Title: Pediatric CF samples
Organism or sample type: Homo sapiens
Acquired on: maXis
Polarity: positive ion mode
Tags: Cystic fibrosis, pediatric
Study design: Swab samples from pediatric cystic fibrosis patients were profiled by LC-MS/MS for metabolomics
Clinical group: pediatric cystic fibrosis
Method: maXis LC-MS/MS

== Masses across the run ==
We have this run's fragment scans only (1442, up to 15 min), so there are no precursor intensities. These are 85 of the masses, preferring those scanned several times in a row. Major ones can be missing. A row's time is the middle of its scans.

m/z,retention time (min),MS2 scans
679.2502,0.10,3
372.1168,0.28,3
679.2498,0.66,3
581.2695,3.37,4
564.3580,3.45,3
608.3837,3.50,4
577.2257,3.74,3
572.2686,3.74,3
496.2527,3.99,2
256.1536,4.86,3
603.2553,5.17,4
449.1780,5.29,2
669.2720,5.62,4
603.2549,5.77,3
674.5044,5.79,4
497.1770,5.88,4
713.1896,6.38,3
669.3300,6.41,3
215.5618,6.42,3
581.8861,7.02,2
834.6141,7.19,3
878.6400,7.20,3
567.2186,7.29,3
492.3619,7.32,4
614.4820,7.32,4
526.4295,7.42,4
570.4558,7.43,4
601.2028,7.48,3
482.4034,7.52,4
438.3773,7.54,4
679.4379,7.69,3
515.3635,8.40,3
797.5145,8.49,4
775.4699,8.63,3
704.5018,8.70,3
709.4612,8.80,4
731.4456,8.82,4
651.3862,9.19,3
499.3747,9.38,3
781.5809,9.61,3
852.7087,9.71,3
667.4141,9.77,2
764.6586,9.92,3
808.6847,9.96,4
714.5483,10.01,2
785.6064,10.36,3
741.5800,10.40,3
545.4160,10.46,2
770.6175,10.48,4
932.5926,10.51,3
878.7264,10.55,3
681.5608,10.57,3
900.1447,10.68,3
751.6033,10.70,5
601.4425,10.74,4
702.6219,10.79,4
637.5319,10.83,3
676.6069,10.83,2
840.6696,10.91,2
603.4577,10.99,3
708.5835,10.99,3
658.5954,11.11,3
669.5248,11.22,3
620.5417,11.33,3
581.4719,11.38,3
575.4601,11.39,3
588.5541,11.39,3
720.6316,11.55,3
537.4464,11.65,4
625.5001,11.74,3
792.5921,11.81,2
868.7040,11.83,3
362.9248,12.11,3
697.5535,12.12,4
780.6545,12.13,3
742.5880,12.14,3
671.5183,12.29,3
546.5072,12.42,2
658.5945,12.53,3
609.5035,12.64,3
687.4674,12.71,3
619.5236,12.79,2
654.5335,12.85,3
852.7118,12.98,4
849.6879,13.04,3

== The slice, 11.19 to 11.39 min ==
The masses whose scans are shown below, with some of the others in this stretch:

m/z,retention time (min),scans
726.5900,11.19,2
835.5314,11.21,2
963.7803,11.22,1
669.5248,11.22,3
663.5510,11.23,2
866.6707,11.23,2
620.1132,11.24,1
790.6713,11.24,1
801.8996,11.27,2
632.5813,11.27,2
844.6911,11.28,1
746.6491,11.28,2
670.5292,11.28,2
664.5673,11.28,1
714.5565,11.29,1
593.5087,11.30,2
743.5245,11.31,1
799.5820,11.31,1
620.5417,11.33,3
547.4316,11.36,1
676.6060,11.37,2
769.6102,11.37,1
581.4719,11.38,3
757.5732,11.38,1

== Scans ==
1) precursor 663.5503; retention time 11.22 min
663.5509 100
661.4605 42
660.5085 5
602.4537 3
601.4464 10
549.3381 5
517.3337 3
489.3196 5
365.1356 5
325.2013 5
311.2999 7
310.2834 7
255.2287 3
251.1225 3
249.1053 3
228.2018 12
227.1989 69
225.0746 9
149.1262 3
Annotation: Tentative composition C41H75O6+. This scan alone may not settle the call.
Peak formulas, by exact mass:
  663.5509: C41H75O6+ (precursor)
  325.2013: C18H29O5+
  227.1989: C14H27O2+
  225.0746: C11H13O5+

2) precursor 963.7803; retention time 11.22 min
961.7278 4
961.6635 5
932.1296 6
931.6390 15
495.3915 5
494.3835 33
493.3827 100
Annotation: Tentative composition C56H108NaO10+. Another ion of the same compound would help confirm this.

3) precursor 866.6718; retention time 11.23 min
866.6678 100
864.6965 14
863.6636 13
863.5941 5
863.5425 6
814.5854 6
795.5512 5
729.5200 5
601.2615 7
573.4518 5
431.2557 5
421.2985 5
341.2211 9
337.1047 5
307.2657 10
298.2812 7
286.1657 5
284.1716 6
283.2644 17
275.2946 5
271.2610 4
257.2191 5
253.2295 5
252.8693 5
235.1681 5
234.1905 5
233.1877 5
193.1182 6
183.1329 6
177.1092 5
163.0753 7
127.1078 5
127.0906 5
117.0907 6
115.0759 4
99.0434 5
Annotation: Tentative composition C48H93NNaO10+. Another ion of the same compound would help confirm this.

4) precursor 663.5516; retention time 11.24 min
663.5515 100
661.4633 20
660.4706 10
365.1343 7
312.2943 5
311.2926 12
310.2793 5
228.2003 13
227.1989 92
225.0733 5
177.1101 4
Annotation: Tentative composition C41H75O6+. This scan alone may not settle the call.
Peak formulas, by exact mass:
  663.5515: C41H75O6+ (precursor)
  311.2926: C20H39O2+
  227.1989: C14H27O2+

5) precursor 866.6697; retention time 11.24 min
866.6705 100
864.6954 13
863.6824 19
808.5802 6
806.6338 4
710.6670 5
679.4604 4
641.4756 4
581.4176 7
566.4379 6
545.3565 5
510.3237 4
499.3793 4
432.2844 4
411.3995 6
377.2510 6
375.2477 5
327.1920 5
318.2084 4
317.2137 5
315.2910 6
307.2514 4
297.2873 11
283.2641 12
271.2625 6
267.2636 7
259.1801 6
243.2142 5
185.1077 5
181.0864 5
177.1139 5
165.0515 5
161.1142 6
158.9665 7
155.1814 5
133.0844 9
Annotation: Tentative composition C48H93NNaO10+. Another ion of the same compound would help confirm this.

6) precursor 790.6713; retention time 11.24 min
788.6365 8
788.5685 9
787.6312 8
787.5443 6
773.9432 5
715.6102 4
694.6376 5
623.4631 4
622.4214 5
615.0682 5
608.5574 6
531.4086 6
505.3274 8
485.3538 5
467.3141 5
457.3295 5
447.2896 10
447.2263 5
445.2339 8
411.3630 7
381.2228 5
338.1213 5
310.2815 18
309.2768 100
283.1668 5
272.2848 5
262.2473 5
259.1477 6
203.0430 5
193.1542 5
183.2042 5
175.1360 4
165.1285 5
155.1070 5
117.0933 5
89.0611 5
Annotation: Likely formula C45H88O9 ([M+NH4]+, ion C45H92NO9+). This scan alone may not settle the call.
Chance of each structure for C45H88O9 [M+NH4]+:
  CCCCCCCCC=CCCCCCCCC(=O)OCCOCCOCCOCCOCCOCCOCCOCCCCCCCCCCCCC (in silico) (0.15)
  something else (0.85)
Peak formulas, by exact mass:
  411.3630: C29H47O+
  309.2768: C20H37O2+
  259.1477: C20H19+
  155.1070: C9H15O2+

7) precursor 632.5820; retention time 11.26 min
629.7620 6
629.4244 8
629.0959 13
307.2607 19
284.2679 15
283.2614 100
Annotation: Tentative composition C37H78NO6+.
Chance of each structure for C37H74O6 [M+NH4]+:
  CCCCCCCCCCCCCCCC(=O)OCCOCCOCCOCCOCCCCCCCCCCCCC (0.49)
  something else (0.51)
Peak formulas, by exact mass:
  307.2607: C20H35O2+
  283.2614: C18H35O2+

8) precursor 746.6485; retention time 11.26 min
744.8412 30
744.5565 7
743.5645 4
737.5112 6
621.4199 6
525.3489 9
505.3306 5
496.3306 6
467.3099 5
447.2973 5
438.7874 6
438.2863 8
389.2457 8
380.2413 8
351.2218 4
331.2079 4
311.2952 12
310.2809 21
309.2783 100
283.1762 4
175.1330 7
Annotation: Tentative formulas, best first: C43H88NO8+ 0.18.

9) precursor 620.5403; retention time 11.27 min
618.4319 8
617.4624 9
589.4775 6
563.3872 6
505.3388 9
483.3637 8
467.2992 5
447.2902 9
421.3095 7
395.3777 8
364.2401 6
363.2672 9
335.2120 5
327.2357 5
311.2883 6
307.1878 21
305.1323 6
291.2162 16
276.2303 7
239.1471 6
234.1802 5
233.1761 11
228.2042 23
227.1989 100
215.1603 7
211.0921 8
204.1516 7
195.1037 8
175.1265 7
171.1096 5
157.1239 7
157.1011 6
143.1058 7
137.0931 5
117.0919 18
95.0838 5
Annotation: Tentative composition C35H74NO7+. This scan alone may not settle the call.
Chance of each structure for C35H70O7 [M+NH4]+:
  CCCCCCCCCCCCCOCCOCCOCCOCCOCCOC(=O)CCCCCCCCCCC (0.31)
  something else (0.69)
Peak formulas, by exact mass:
  291.2162: C15H31O5+
  276.2303: C18H30NO+
  239.1471: C10H23O6+
  233.1761: C15H23NO+•
  227.1989: C14H27O2+
  157.1011: C12H13+
  143.1058: C8H15O2+

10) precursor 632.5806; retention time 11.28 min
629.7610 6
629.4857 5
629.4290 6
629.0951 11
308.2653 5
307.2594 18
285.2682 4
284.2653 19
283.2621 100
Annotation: Likely formula C37H74O6 ([M+NH4]+, ion C37H78NO6+). Class: Fatty Acyls.
Peak formulas, by exact mass:
  283.2621: C18H35O2+

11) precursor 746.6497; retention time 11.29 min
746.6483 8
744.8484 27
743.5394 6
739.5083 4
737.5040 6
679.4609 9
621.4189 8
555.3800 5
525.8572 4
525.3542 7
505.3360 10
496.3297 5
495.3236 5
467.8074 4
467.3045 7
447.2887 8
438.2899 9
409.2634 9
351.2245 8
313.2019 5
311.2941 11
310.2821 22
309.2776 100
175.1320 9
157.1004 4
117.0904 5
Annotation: Tentative formulas, best first: C43H88NO8+ 0.10.

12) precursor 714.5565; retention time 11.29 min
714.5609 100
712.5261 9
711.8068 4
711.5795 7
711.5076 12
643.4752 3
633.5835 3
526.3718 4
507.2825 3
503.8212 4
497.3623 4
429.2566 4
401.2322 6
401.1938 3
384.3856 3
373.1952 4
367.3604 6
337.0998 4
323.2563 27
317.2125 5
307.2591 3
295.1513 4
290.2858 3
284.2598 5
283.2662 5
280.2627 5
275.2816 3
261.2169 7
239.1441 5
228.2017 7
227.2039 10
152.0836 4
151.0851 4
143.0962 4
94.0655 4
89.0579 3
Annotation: Low-mass fragments fit 94.0655 C6H8N+.

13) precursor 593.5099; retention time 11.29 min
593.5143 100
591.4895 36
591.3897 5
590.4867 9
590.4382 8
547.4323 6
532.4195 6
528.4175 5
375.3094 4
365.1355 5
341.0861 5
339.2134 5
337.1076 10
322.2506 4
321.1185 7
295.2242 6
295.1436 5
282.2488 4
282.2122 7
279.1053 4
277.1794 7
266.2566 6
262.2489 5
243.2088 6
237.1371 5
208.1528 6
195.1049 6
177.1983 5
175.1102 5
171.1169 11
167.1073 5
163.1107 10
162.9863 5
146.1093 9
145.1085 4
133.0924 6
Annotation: Low-mass fragments fit 171.1169 C13H15+.

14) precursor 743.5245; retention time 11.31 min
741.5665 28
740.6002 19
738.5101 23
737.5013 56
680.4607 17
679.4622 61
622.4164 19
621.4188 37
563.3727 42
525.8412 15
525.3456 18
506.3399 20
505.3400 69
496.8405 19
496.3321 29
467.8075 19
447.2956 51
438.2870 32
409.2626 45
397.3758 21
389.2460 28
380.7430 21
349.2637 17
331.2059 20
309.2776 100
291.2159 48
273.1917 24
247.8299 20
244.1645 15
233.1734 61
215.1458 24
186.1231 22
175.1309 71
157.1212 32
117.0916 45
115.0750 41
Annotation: Low-mass fragments fit 115.0750 C6H11O2+.

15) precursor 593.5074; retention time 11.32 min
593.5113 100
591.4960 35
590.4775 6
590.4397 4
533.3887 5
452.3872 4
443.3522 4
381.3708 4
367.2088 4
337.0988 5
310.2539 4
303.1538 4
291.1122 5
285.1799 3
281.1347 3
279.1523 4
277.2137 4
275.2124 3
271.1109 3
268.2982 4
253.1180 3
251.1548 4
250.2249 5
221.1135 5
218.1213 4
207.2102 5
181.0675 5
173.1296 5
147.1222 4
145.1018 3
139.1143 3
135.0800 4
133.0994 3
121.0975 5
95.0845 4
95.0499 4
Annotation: Tentative composition C35H70NaO5+. Another ion of the same compound would help confirm this.

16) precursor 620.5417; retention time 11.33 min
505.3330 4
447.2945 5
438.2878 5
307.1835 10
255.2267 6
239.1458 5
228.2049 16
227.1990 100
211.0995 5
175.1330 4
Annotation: Tentatively CCCCCCCCCCCCCOCCOCCOCCOCCOCCOC(=O)CCCCCCCCCCC or a related isomer (C35H70O7, [M+NH4]+). This scan alone may not settle the call.
Peak formulas, by exact mass:
  227.1990: C14H27O2+
  175.1330: C9H19O3+

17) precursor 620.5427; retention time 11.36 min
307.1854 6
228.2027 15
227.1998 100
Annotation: Tentatively CCCCCCCCCCCCCOCCOCCOCCOCCOCCOC(=O)CCCCCCCCCCC or a related isomer (C35H70O7, [M+NH4]+).
Peak formulas, by exact mass:
  227.1998: C14H27O2+

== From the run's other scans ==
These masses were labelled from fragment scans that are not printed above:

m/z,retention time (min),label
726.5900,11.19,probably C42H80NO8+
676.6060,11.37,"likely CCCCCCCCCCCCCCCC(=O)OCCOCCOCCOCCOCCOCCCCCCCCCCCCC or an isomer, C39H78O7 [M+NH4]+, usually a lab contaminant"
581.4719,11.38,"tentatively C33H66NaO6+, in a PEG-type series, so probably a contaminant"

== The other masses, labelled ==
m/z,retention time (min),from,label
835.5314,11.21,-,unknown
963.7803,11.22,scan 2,tentatively C56H108NaO10+
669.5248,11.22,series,"probably an ethoxylated polymer, in a series with steps of C2H4O"
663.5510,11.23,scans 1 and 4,tentatively C41H75O6+
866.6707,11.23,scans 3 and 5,tentatively C48H93NNaO10+
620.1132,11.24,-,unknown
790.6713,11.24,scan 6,probably C45H88O9 [M+NH4]+
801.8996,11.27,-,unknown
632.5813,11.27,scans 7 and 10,probably C37H74O6 [M+NH4]+
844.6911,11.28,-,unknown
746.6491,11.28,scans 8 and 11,unknown
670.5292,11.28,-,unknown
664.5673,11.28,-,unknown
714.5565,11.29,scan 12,unknown
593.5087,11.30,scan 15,tentatively C35H70NaO5+
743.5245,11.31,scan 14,unknown
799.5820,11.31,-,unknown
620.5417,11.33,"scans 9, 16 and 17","tentatively CCCCCCCCCCCCCOCCOCCOCCOCCOCCOC(=O)CCCCCCCCCCC or an isomer, C35H70O7 [M+NH4]+, usually a lab contaminant"
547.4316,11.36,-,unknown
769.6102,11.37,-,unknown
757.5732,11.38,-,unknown